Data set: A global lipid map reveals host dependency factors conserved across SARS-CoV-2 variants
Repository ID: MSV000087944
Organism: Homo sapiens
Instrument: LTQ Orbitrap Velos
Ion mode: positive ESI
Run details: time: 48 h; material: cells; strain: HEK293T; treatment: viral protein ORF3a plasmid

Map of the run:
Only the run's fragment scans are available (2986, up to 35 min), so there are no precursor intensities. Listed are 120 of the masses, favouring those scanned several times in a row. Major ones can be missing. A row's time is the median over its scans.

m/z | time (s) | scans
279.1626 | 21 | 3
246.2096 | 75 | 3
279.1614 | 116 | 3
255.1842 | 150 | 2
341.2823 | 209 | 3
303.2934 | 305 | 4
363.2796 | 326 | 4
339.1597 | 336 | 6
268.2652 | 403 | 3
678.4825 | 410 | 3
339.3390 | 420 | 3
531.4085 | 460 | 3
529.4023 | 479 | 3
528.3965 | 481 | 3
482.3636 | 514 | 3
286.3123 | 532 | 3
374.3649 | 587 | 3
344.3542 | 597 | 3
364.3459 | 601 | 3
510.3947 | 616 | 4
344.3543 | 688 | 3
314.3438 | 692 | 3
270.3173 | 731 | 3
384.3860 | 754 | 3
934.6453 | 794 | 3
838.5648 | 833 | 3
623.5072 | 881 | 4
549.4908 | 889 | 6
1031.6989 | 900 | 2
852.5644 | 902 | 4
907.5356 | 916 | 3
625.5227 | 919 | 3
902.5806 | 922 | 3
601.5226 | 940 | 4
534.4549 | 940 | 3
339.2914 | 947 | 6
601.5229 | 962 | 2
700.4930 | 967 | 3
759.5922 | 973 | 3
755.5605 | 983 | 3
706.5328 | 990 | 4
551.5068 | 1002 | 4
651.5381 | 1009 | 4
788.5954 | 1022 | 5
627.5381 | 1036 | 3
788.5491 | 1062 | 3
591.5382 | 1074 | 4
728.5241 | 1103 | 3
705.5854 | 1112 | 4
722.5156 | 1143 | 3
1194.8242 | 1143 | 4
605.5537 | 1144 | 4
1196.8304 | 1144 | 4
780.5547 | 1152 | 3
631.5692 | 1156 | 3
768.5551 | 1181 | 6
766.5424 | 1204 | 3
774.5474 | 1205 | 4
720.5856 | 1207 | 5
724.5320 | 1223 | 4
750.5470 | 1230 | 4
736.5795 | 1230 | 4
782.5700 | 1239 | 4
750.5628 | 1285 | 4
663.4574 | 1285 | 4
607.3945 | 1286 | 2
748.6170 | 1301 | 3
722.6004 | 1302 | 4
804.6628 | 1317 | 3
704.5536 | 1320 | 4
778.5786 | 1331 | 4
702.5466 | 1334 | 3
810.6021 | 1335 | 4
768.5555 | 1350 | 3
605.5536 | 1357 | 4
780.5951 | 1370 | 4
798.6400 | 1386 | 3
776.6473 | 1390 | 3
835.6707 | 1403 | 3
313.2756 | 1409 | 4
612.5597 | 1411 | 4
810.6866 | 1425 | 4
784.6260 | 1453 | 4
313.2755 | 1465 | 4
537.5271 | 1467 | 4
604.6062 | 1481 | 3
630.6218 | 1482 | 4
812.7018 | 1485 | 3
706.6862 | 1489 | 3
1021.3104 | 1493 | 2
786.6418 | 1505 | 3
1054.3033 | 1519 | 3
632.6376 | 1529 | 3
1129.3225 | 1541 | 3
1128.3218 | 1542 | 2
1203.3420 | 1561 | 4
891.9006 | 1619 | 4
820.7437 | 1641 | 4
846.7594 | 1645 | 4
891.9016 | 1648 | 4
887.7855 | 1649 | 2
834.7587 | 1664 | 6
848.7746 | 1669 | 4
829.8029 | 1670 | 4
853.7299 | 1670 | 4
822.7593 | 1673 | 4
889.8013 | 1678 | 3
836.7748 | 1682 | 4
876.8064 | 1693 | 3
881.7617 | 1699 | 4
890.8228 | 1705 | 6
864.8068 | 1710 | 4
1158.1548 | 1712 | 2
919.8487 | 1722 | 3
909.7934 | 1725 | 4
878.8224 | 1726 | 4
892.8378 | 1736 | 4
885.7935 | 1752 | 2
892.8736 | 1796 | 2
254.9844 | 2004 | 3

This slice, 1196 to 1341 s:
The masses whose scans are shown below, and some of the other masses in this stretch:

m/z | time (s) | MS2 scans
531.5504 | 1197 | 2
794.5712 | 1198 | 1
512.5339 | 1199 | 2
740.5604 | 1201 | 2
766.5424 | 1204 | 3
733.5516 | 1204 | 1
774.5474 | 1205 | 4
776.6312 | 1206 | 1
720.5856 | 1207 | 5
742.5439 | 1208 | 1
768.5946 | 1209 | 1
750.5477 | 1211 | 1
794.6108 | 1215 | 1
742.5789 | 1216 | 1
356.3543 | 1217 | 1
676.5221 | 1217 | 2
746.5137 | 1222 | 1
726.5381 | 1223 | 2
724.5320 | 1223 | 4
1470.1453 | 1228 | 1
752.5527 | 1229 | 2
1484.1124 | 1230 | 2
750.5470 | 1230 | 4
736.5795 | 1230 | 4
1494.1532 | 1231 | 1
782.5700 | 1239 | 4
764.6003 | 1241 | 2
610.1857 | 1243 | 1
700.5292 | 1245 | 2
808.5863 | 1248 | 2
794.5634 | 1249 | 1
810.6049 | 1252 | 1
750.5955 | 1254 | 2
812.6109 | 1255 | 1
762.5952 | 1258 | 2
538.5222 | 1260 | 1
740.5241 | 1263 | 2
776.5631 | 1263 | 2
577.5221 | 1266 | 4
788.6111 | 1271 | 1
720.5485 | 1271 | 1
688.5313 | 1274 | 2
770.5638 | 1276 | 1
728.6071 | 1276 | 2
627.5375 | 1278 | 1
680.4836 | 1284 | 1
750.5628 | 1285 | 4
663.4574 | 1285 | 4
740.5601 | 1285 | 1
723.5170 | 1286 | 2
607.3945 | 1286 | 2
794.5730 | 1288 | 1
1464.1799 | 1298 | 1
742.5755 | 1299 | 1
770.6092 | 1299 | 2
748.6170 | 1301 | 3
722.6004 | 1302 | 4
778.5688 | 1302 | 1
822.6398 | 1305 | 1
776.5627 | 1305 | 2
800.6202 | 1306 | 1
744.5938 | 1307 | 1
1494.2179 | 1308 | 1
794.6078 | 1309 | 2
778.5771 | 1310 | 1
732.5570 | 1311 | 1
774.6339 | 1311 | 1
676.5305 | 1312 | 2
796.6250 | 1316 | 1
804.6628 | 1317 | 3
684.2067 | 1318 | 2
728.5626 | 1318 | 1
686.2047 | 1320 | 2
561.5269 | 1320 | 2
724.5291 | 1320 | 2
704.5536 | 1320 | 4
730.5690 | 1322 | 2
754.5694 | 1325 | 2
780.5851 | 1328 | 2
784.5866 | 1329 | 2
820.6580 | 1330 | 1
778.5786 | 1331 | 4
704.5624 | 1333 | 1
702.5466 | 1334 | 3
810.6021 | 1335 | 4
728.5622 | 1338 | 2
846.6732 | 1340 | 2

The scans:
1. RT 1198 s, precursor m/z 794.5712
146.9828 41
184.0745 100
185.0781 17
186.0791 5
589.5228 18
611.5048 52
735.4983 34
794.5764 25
Best ion formula, uncertain: C43H82NNaO8P+. Confidence 0.67. Likely class: Glycerophospholipids.
Peak formulas, by exact mass: 146.9828: C2H5NaO4P+; 589.5228: C38H69O4+; 735.4983: C40H73NaO8P+ loss of C3H9N; 794.5764: C43H82NNaO8P+ (precursor)

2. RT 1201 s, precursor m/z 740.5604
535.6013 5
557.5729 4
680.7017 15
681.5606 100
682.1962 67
A weak lead: PC O-32:1, C40H80NO7P, [M+Na]+. A better scan would help confirm this. Confidence 0.51.
Peak formulas, by exact mass: 681.5606: C39H79NaO5P+ loss of CHNO2

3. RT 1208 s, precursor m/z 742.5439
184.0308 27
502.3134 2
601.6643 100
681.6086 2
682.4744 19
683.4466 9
Best ion formula, uncertain: C41H77NO8P+. A better scan would help confirm this. Much of the strong signal is not assigned to this ion.

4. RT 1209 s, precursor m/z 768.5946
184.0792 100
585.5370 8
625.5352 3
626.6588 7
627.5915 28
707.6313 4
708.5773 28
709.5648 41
Best ion formula, uncertain: C44H83NO7P+. Much of the strong signal is not assigned to this ion.

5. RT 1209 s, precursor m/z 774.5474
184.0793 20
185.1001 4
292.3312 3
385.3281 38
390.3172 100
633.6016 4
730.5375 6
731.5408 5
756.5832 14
Best ion formula, uncertain: C45H77NO7P+. A better scan would help confirm this. Confidence 0.80.
Peak formulas, by exact mass: 390.3172: C28H40N+; 731.5408: C44H76O6P+ loss of HNCO

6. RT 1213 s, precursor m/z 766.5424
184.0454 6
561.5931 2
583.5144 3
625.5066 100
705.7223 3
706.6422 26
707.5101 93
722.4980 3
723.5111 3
Composition C43H77NO8P+; not identified further. A better scan would help confirm this. Much of the strong signal is not assigned to this ion.

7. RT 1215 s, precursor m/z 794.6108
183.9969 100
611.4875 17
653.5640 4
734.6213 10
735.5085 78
Best ion formula, uncertain: C46H85NO7P+. A better scan would help confirm this. Much of the strong signal is not assigned to this ion.

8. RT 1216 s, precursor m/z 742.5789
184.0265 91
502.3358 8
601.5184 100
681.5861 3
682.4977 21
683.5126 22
Best ion formula, uncertain: C42H81NO7P+. A better scan would help confirm this.

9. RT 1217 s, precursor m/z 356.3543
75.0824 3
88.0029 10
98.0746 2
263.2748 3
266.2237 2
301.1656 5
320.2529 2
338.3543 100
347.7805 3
Composition C22H46NO2+; not identified further. Much of the strong signal is not assigned to this ion.

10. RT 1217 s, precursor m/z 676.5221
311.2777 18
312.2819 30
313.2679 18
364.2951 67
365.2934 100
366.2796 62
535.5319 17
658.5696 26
Best ion formula, uncertain: C37H73NO7P+. The selected precursor is its M+2 isotope peak.

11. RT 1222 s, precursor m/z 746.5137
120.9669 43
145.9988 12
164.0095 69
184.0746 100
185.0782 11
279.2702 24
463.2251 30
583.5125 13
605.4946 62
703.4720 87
Best ion formula, uncertain: C41H74NNaO7P+. Confidence 0.71. Likely class: Glycerophospholipids. A better scan would help confirm this.
Peak formulas, by exact mass: 145.9988: C2H6NNaO3P+; 164.0095: C2H8NNaO4P+; 279.2702: C19H35O+; 463.2251: C23H37NaO6P+; 583.5125: C39H67O3+; 703.4720: C39H69NaO7P+ loss of C2H5N

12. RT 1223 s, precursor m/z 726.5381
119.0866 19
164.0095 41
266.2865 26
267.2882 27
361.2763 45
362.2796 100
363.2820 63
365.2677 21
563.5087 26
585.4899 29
Composition C41H75NO7P+; not identified further. The selected precursor is its M+2 isotope peak.

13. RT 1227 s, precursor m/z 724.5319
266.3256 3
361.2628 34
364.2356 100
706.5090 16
Best ion formula, uncertain: C41H75NO7P+.

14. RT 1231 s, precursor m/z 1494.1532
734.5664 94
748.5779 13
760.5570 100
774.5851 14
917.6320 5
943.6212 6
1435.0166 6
Best ion formula, uncertain: C80H164N2NaO16P2+. Another ion of the same compound would help confirm this. Much of the strong signal is not assigned to this ion.

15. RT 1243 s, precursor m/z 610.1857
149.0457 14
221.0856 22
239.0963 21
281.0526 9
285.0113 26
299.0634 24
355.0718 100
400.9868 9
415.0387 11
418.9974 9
Likely siloxane background ion. Confidence 0.95.

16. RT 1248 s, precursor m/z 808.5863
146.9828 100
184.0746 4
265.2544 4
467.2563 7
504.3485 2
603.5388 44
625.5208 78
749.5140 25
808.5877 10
Composition C44H84NNaO8P+; not identified further. Confidence 0.95. Likely class: Glycerophospholipids.
Peak formulas, by exact mass: 146.9828: C2H5NaO4P+; 265.2544: C18H33O+; 467.2563: C23H41NaO6P+; 603.5388: C39H71O4+; 749.5140: C41H75NaO8P+ loss of C3H9N; 808.5877: C44H84NNaO8P+ (precursor)

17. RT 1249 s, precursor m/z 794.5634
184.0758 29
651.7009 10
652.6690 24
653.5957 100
Best ion formula, uncertain: C45H79NO8P+. The selected precursor is its M+2 isotope peak.

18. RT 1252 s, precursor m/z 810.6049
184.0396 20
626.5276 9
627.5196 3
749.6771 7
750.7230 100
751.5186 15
Composition C46H85NO8P+; not identified further. A better scan would help confirm this. Much of the strong signal is not assigned to this ion.

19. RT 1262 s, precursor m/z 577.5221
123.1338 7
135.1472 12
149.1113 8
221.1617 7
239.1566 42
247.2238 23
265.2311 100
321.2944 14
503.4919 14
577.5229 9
Composition C37H69O4+; not identified further. A better scan would help confirm this. Much of the strong signal is not assigned to this ion.

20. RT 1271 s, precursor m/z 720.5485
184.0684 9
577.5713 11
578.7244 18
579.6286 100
Best ion formula, uncertain: C39H77NO8P+. The selected precursor is its M+2 isotope peak.

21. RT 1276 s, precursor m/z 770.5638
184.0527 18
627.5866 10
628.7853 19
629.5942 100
Best ion formula, uncertain: C43H79NO8P+. The selected precursor is its M+2 isotope peak.

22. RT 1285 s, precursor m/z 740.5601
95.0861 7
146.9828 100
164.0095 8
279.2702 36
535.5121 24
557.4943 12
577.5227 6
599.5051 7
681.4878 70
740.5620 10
C40H80NNaO7P+; most likely C40H80NO7P as [M+Na]+. No structure assigned. Confidence 0.88. Likely class: Glycerophospholipids.
Peak formulas, by exact mass: 95.0861: C7H11+; 146.9828: C2H5NaO4P+; 164.0095: C2H8NNaO4P+; 279.2702: C19H35O+; 535.5121: C35H67O3+; 557.4943: C35H66NaO3+; 577.5227: C37H69O4+; 681.4878: C37H71NaO7P+ loss of C3H9N; 740.5620: C40H80NNaO7P+ (precursor)

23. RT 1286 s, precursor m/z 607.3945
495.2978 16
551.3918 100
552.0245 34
Best ion formula, uncertain: C38H56O4P+. A better scan would help confirm this. Much of the strong signal is not assigned to this ion.

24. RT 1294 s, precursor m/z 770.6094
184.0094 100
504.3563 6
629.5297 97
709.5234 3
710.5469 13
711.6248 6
Best ion formula, uncertain: C44H85NO7P+. Confidence 0.84. Likely class: Glycerophospholipids. A better scan would help confirm this.
Peak formulas, by exact mass: 629.5297: C37H74O5P+

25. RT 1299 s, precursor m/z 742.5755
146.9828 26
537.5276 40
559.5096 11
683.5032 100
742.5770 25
C40H82NNaO7P+; most likely C40H82NO7P as [M+Na]+. No structure assigned. Confidence 0.95.
Peak formulas, by exact mass: 146.9828: C2H5NaO4P+; 537.5276: C35H69O3+; 559.5096: C35H68NaO3+; 683.5032: C37H73NaO7P+ loss of C3H9N; 742.5770: C40H82NNaO7P+ (precursor)

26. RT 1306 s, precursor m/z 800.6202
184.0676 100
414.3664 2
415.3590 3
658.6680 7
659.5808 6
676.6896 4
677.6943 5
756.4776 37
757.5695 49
Composition C45H87NO8P+; not identified further. A better scan would help confirm this. Much of the strong signal is not assigned to this ion.

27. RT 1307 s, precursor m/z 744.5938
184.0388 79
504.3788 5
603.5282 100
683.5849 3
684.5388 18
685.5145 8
Best ion formula, uncertain: C42H83NO7P+. Confidence 0.81. Likely class: Glycerophospholipids. A better scan would help confirm this.
Peak formulas, by exact mass: 184.0388: C4H11NO5P+; 684.5388: C39H75NO6P+ loss of C3H8O

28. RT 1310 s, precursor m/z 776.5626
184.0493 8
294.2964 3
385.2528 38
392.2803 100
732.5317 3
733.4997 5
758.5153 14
Best ion formula, uncertain: C45H79NO7P+. A better scan would help confirm this.

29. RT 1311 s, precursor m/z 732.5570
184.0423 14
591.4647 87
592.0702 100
Composition C40H79NO8P+; not identified further. A better scan would help confirm this.

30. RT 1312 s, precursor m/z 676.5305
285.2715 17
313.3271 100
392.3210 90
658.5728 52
Composition C37H75NO7P+; not identified further. A better scan would help confirm this. Much of the strong signal is not assigned to this ion.

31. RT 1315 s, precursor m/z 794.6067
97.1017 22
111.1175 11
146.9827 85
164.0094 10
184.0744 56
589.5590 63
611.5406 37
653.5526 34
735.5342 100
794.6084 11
A weak lead: PC O-36:2, C44H86NO7P, [M+Na]+. Confidence 0.64.
Peak formulas, by exact mass: 97.1017: C7H13+; 111.1175: C8H15+; 146.9827: C2H5NaO4P+; 164.0094: C2H8NNaO4P+; 589.5590: C39H73O3+; 611.5406: C39H72NaO3+; 735.5342: C41H77NaO7P+ loss of C3H9N; 794.6084: C44H86NNaO7P+ (precursor)

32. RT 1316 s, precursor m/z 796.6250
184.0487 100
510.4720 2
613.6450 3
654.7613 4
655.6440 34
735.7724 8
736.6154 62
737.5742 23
Best ion formula, uncertain: C46H87NO7P+. A better scan would help confirm this.

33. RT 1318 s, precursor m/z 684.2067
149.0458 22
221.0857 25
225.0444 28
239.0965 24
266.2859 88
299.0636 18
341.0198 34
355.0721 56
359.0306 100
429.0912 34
Likely siloxane background ion. Confidence 0.95.

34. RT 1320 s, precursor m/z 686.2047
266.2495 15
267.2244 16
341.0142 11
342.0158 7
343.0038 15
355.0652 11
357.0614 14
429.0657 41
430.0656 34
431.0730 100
Likely siloxane background ion. A better scan would help confirm this. Confidence 0.93.

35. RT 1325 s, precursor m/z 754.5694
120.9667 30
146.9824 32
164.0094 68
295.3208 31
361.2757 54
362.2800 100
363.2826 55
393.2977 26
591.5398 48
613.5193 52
No formula scored well. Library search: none.

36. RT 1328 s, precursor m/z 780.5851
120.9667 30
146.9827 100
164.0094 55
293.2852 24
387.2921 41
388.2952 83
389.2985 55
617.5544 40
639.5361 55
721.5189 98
No formula scored well. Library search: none.

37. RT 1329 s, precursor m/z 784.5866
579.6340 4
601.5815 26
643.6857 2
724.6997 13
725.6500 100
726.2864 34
Best ion formula, uncertain: C42H84NNaO8P+. A better scan would help confirm this. Much of the strong signal is not assigned to this ion.

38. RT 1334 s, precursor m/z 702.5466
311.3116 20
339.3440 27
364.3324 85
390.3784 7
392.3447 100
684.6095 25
Best ion formula, uncertain: C39H77NO7P+. A better scan would help confirm this.

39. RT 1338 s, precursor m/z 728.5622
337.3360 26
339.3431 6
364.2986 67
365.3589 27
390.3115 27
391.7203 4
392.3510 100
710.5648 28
Best ion formula, uncertain: C41H79NO7P+. A better scan would help confirm this.

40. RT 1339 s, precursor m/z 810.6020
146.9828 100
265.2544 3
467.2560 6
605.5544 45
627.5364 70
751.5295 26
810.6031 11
Best ion formula, uncertain: C44H86NNaO8P+. A better scan would help confirm this. Confidence 0.90.
Peak formulas, by exact mass: 146.9828: C2H5NaO4P+; 467.2560: C23H41NaO6P+; 605.5544: C39H73O4+; 751.5295: C41H77NaO8P+ loss of C3H9N; 810.6031: C44H86NNaO8P+ (precursor)

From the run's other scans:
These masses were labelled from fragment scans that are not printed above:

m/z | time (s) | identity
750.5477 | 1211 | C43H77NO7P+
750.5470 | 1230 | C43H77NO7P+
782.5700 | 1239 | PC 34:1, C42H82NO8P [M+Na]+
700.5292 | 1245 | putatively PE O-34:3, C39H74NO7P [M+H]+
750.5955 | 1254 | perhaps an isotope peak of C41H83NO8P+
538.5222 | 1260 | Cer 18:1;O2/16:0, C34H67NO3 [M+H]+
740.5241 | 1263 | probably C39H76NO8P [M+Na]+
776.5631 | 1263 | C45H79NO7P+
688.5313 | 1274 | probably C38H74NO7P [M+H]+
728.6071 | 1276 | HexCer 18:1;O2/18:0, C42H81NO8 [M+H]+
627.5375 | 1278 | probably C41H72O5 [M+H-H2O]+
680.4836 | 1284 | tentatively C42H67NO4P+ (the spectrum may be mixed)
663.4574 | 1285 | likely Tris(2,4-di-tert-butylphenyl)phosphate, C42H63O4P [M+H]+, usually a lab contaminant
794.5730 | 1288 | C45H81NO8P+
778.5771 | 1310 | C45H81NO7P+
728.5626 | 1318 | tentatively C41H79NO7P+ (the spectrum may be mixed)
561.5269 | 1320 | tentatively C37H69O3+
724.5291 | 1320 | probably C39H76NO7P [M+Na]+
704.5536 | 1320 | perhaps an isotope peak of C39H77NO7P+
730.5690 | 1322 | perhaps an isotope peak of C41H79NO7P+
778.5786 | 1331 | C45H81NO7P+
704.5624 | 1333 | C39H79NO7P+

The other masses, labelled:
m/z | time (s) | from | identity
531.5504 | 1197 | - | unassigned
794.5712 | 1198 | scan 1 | tentatively C43H82NNaO8P+
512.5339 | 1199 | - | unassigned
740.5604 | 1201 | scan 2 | tentatively PC O-32:1, C40H80NO7P [M+Na]+
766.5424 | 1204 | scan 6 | probably C43H77NO8P+ (the spectrum may be mixed)
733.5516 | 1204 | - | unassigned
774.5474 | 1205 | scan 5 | tentatively C45H77NO7P+
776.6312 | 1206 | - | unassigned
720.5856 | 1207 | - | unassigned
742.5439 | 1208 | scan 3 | tentatively C41H77NO8P+ (the spectrum may be mixed)
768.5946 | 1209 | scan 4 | tentatively C44H83NO7P+ (the spectrum may be mixed)
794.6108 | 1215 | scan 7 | tentatively C46H85NO7P+ (the spectrum may be mixed)
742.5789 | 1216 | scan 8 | tentatively C42H81NO7P+
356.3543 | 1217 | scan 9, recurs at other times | probably C22H46NO2+ (the spectrum may be mixed) (perhaps background, or a peak's tail)
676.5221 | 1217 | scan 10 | perhaps an isotope peak of C37H73NO7P+
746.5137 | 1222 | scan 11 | tentatively C41H74NNaO7P+
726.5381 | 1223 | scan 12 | perhaps an isotope peak of C41H75NO7P+
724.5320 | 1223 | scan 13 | tentatively C41H75NO7P+
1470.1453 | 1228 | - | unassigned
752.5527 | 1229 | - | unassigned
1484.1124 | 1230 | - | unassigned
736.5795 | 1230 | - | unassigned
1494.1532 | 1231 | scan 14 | tentatively C80H164N2NaO16P2+ (the spectrum may be mixed)
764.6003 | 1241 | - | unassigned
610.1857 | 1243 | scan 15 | probably a siloxane background ion
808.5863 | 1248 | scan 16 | C44H84NNaO8P+
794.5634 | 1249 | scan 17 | perhaps an isotope peak of C45H79NO8P+
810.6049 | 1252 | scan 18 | probably C46H85NO8P+ (the spectrum may be mixed)
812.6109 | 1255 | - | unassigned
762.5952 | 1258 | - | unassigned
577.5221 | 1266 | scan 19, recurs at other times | probably C37H69O4+ (the spectrum may be mixed) (perhaps background, or a peak's tail)
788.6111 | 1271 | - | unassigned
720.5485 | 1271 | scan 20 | perhaps an isotope peak of C39H77NO8P+
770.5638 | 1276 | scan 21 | perhaps an isotope peak of C43H79NO8P+
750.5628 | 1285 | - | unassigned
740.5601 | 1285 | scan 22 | probably C40H80NO7P [M+Na]+
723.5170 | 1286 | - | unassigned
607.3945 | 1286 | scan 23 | tentatively C38H56O4P+ (the spectrum may be mixed)
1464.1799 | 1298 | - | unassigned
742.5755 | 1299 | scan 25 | probably C40H82NO7P [M+Na]+
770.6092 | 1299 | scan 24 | tentatively C44H85NO7P+
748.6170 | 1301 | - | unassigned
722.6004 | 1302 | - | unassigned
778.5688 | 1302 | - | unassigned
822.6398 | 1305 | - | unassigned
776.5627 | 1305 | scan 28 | tentatively C45H79NO7P+
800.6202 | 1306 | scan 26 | probably C45H87NO8P+ (the spectrum may be mixed)
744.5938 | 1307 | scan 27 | tentatively C42H83NO7P+
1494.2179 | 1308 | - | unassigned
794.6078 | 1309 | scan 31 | tentatively PC O-36:2, C44H86NO7P [M+Na]+
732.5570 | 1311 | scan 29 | probably C40H79NO8P+
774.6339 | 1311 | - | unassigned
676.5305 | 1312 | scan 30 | probably C37H75NO7P+ (the spectrum may be mixed)
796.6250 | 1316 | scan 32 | tentatively C46H87NO7P+
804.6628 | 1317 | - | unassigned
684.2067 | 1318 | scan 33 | probably a siloxane background ion
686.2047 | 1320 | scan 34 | probably a siloxane background ion
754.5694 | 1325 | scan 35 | unassigned
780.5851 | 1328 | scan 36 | unassigned
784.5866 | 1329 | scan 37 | tentatively C42H84NNaO8P+ (the spectrum may be mixed)
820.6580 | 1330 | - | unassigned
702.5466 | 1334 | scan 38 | tentatively C39H77NO7P+
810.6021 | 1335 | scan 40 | tentatively C44H86NNaO8P+
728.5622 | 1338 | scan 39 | tentatively C41H79NO7P+
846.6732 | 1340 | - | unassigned